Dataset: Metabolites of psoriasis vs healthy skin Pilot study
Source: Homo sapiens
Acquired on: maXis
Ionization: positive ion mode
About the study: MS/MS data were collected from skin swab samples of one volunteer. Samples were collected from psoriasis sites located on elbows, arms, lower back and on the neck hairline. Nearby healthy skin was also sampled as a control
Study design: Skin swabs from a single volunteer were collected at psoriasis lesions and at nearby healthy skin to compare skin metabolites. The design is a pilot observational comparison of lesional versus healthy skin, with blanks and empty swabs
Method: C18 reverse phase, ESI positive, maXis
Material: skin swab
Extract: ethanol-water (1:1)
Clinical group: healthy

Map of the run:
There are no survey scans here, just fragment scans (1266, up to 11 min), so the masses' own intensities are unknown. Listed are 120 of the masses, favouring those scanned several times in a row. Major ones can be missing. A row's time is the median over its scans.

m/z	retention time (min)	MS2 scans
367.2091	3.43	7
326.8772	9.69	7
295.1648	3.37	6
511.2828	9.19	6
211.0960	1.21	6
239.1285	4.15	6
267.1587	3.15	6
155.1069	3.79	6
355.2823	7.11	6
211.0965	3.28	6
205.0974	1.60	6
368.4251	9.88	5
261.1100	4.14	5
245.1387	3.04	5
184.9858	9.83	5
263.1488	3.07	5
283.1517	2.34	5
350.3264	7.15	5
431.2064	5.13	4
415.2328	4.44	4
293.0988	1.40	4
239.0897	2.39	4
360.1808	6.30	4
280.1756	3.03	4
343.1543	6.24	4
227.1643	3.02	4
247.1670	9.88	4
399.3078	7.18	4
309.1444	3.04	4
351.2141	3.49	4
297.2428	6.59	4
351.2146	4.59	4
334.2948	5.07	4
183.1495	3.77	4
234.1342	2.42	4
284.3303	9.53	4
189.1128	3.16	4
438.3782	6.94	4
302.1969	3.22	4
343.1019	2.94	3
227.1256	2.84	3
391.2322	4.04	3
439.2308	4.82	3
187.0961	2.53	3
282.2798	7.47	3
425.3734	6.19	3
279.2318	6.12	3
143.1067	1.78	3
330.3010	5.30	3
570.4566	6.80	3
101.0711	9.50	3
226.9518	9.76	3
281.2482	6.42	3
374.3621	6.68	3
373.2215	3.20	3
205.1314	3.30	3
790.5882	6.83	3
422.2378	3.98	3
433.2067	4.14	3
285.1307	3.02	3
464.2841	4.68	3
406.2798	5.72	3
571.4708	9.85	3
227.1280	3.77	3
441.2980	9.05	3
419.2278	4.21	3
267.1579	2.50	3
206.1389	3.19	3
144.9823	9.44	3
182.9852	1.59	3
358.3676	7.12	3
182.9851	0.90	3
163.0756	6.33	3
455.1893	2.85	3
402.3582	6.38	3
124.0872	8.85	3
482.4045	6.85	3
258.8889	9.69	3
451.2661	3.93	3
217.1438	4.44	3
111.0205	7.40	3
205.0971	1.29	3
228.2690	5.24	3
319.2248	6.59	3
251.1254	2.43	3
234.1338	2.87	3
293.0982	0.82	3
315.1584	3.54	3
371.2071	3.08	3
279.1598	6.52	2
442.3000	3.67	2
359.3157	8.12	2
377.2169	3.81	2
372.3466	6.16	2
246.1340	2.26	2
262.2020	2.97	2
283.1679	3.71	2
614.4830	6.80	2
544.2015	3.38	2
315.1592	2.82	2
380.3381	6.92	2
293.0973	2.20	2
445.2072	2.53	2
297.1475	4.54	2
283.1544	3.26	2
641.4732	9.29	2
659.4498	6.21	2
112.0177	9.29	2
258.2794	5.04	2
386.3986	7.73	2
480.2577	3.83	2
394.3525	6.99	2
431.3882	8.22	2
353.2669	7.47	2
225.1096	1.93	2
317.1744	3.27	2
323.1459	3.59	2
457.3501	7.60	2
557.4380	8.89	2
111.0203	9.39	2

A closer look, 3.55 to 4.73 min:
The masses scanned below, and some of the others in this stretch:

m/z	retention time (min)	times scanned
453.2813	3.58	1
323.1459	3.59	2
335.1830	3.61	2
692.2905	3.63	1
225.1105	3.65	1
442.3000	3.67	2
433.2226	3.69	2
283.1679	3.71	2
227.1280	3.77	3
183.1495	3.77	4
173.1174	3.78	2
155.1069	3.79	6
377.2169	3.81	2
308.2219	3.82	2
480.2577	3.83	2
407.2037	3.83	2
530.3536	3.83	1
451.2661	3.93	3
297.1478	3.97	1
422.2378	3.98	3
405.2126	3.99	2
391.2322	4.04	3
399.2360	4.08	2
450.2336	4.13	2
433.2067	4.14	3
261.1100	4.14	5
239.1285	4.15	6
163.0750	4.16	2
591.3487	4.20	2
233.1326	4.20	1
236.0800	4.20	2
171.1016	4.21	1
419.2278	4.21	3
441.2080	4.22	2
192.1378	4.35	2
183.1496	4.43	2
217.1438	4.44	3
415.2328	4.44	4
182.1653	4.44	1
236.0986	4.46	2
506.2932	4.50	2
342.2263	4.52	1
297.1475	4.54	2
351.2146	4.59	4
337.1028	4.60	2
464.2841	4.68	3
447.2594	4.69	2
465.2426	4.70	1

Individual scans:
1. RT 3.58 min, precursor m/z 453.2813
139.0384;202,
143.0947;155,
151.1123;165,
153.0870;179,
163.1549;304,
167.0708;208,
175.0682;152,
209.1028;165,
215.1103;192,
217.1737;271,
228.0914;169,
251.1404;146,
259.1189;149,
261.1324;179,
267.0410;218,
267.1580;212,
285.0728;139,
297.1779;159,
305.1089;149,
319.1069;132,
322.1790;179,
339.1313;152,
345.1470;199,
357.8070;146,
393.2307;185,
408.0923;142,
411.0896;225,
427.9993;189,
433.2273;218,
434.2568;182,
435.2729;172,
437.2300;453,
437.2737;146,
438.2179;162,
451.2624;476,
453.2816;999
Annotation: Low-mass fragments fit 167.0708 C9H11O3+, 163.1549 C6H19N4O+, 151.1123 C10H15O+. Formula: undetermined. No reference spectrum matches.

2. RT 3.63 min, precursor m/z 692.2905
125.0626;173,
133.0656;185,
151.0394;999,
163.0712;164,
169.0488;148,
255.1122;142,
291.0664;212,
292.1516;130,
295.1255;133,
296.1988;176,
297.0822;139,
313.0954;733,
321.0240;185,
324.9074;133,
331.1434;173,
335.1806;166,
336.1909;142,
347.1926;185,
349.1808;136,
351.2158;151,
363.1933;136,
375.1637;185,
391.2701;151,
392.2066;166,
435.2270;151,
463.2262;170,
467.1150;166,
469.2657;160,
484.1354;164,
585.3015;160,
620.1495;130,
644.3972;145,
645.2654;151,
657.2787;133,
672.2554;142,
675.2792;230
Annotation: Best ion formula, uncertain: C34H46NO14+. This ion alone may not settle the call. (p = 0.62).
Assigned peaks:
657.2787 C34H43NO12+•
484.1354 C25H24O10+•
463.2262 C32H31O3+
435.2270 C23H33NO7+•
392.2066 C21H30NO6+
391.2701 C20H39O7+
375.1637 C17H27O9+
351.2158 C20H31O5+
349.1808 C23H25O3+
335.1806 C26H23+
321.0240 C14H9O9+
313.0954 C17H15NO5+•
297.0822 C10H17O10+
296.1988 C17H28O4+•
291.0664 C18H11O4+
169.0488 C8H9O4+
151.0394 C8H7O3+
133.0656 C9H9O+

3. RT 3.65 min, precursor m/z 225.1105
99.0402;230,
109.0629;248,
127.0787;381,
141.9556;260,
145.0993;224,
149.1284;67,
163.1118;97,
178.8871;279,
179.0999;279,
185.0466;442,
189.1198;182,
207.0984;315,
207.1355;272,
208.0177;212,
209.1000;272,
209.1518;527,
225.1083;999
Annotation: Best ion formula, uncertain: C10H18NaO4+. A better scan would help confirm this. Much of the strong signal is not assigned to this ion.

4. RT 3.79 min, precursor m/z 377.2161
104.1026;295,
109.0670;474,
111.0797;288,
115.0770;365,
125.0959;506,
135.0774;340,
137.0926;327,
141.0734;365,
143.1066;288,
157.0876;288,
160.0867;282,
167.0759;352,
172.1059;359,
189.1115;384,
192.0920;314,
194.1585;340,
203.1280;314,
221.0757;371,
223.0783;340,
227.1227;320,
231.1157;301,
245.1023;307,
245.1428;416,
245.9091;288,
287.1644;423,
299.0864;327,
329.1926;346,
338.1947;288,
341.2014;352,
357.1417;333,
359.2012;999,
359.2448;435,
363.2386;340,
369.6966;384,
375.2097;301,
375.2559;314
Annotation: Low-mass fragments fit 160.0867 C9H10N3+, 143.1066 C8H15O2+, 125.0959 C8H13O+. Formula: undetermined. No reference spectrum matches.

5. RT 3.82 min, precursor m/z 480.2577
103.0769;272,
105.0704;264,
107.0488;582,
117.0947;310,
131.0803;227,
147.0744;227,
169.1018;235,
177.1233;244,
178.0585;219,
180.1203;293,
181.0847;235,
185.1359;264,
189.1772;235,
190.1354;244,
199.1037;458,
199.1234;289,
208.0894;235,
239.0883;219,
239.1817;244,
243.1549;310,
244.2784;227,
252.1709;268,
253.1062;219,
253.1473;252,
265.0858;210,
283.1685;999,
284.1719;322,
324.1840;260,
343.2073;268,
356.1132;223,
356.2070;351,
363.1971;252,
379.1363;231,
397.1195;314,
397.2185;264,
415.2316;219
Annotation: Low-mass fragments fit 169.1018 C13H13+, 105.0704 C8H9+. Formula: undetermined. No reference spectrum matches.

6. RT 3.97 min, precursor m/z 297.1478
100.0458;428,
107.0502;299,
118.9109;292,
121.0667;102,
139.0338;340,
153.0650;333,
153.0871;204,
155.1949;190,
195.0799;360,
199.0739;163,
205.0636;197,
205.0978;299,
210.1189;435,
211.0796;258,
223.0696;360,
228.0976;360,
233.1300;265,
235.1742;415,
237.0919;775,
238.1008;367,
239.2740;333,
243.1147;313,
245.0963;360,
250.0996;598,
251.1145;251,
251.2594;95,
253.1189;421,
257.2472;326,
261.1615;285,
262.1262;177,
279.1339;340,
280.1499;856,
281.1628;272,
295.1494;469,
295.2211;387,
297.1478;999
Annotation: Composition C19H21O3+; not identified further. A better scan would help confirm this. Much of the strong signal is not assigned to this ion.

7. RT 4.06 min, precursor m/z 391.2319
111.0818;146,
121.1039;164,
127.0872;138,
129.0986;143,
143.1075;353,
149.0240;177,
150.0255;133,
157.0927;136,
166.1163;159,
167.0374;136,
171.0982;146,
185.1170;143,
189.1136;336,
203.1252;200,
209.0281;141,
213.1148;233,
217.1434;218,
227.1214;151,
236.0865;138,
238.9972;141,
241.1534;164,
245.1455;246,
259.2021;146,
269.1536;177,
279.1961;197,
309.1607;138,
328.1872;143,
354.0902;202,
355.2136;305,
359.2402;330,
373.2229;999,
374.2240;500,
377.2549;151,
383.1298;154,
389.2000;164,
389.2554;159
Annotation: Best ion formula, uncertain: C19H35O8+. A better scan would help confirm this. Much of the strong signal is not assigned to this ion.

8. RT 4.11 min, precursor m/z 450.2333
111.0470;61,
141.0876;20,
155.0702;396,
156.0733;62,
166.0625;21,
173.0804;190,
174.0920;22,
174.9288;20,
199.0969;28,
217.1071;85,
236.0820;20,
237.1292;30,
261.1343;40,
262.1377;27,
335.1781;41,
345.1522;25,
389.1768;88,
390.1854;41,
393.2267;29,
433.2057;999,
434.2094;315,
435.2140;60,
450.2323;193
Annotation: [M+NH4]+ of C20H32O10, probably 1,4,7,14,17,20-hexaoxacyclohexacosane-8,13,21,26-tetrone, O=C1CCCCC(=O)OCCOCCOC(=O)CCCCC(=O)OCCOCCO1. (p = 0.71). Likely class: Carboxylic acids and derivatives.
Assigned peaks:
450.2323 C20H36NO10+ precursor
433.2057 C20H33O10+
217.1071 C10H17O5+
173.0804 C8H13O4+
155.0702 C8H11O3+
Possible structures for C20H32O10 [M+NH4]+ (probability):
1,4,7,14,17,20-hexaoxacyclohexacosane-8,13,21,26-tetrone, O=C1CCCCC(=O)OCCOCCOC(=O)CCCCC(=O)OCCOCCO1 (0.71)
other (0.29)

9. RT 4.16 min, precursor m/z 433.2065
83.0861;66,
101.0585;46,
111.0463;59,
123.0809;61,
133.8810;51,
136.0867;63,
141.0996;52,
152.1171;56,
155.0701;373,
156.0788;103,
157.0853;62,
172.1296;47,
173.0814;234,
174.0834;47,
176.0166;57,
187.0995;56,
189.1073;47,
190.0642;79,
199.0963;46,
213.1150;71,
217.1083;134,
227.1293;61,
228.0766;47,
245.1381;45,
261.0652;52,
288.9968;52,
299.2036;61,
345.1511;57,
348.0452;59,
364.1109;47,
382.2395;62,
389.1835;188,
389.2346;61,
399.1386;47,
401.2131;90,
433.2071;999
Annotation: Comes out with scan 8, and the two masses fit one molecule, C20H32O10, as [M+NH4]+ there and [M+H]+ here. That would make the ion C20H33O10+.

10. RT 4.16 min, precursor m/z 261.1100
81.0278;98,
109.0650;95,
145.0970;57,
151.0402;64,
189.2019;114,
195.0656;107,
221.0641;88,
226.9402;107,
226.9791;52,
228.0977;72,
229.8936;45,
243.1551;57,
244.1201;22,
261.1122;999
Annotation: Low-mass fragments fit 145.0970 C6H13N2O2+, 109.0650 C7H9O+. Formula: undetermined. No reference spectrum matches.

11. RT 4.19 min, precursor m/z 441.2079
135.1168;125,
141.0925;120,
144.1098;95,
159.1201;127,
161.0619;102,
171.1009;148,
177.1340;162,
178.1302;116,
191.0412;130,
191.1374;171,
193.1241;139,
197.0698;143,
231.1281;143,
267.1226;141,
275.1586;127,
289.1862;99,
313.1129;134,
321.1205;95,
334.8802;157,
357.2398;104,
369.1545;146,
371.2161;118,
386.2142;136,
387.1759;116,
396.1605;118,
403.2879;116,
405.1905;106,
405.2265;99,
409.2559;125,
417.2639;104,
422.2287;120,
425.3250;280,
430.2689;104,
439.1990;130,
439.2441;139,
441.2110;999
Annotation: Composition C20H34NaO9+; not identified further. This ion alone may not settle the call. Much of the strong signal is not assigned to this ion.

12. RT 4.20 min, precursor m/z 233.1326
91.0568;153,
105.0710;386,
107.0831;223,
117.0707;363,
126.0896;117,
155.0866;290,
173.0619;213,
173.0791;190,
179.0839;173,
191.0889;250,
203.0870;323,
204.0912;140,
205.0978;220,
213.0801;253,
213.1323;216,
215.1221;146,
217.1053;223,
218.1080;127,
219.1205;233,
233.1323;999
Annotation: Best ion formula, uncertain: C18H17+. The call may need more than this one scan.

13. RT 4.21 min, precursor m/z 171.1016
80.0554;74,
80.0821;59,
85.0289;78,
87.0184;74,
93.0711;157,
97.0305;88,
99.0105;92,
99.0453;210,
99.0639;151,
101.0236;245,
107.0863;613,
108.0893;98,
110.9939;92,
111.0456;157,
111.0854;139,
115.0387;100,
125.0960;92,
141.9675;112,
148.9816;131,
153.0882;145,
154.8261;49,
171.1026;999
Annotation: C9H15O3+; most likely C9H14O3 as [M+H]+. No structure assigned.

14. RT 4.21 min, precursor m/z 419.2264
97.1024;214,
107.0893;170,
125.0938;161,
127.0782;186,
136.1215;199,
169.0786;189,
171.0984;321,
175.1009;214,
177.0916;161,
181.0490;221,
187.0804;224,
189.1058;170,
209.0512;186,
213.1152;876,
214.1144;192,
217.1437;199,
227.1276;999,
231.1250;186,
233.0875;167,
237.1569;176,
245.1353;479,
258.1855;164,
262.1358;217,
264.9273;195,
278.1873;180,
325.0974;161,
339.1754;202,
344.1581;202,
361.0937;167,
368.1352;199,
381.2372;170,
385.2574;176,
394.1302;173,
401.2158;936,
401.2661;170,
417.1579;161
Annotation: Best ion formula, uncertain: C20H35O9+. A better scan would help confirm this. Much of the strong signal is not assigned to this ion.

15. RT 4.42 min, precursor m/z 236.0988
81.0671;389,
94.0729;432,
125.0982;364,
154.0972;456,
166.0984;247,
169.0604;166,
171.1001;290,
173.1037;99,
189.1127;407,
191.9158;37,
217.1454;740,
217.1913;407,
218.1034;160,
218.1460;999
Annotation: Low-mass fragments fit 169.0604 C7H9N2O3+, 154.0972 C7H12N3O+. Formula: undetermined. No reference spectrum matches.

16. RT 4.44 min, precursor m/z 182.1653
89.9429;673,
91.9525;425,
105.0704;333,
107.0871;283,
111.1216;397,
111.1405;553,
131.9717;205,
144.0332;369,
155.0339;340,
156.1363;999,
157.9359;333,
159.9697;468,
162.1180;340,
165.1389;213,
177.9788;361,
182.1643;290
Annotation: Neutral losses: NH3 to 165.1389. Low-mass fragments fit 165.1389 C10H17N2+. Formula: undetermined. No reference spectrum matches.

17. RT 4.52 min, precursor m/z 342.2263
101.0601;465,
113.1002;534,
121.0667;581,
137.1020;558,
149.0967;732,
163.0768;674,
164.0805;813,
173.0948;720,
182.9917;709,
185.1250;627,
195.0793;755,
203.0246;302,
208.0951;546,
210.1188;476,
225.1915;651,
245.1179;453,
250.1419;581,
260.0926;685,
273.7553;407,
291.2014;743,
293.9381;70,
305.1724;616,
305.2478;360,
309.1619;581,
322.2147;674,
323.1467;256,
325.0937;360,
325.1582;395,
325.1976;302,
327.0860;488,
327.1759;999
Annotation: Low-mass fragments fit 149.0967 C10H13O+, 101.0601 C5H9O2+. Formula: undetermined. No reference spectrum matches.

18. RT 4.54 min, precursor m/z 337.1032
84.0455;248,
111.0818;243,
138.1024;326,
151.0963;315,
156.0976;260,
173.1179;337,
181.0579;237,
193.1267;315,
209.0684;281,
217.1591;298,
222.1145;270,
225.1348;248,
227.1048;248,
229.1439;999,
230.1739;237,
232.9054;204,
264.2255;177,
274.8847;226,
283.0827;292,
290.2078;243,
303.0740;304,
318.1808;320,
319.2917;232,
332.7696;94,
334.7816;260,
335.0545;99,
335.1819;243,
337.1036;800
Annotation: Low-mass fragments fit 173.1179 C9H17O3+. Formula: undetermined. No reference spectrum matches.

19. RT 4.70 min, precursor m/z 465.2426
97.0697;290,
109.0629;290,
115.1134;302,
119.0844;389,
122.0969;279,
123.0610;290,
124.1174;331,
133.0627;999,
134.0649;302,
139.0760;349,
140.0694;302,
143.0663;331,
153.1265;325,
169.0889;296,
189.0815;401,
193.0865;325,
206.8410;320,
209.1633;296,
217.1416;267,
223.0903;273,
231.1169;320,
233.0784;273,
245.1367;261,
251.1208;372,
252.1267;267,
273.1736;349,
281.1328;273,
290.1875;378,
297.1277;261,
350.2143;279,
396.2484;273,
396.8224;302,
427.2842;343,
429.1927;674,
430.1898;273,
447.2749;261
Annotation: Low-mass fragments fit 139.0760 C8H11O2+, 122.0969 C8H12N+. Formula: undetermined. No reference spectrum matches.

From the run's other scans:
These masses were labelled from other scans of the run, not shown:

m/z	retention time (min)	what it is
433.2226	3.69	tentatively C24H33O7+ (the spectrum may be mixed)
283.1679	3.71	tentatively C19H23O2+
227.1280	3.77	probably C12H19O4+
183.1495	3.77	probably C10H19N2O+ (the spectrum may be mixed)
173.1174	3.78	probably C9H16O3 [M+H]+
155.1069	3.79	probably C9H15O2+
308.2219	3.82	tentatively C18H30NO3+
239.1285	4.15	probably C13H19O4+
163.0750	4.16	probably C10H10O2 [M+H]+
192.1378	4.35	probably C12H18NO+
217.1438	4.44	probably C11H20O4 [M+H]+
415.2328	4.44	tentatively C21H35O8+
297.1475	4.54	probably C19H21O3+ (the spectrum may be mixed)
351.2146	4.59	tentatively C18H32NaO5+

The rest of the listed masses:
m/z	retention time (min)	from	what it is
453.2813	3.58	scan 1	unknown
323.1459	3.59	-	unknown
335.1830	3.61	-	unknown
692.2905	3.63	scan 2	tentatively C34H46NO14+
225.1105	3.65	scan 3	tentatively C10H18NaO4+ (the spectrum may be mixed)
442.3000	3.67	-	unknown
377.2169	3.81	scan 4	unknown
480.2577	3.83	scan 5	unknown
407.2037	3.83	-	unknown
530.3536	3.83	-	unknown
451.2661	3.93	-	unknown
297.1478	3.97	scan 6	probably C19H21O3+ (the spectrum may be mixed)
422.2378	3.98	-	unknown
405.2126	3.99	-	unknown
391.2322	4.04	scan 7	tentatively C19H35O8+ (the spectrum may be mixed)
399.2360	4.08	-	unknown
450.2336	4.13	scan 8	likely 1,4,7,14,17,20-hexaoxacyclohexacosane-8,13,21,26-tetrone, C20H32O10 [M+NH4]+, usually a lab contaminant
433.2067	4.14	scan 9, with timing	probably [M+H]+ of the molecule that gives 450.2336 (C20H32O10), usually a lab contaminant
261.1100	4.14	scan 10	unknown
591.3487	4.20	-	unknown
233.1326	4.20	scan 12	tentatively C18H17+
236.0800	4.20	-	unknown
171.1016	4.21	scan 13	probably C9H14O3 [M+H]+
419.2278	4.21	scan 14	tentatively C20H35O9+ (the spectrum may be mixed)
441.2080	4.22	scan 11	probably C20H34NaO9+ (the spectrum may be mixed)
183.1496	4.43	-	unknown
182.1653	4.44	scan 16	unknown
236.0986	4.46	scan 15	unknown
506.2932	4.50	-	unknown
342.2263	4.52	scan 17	unknown
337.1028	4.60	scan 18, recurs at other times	unknown (perhaps background, or a peak's tail)
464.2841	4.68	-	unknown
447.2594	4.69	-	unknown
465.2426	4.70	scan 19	unknown

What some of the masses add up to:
- At 4.13 min, 2 masses probably come from one molecule, likely 1,4,7,14,17,20-hexaoxacyclohexacosane-8,13,21,26-tetrone (C20H32O10), usually a lab contaminant: 450.2336 [M+NH4]+ and 433.2067 [M+H]+.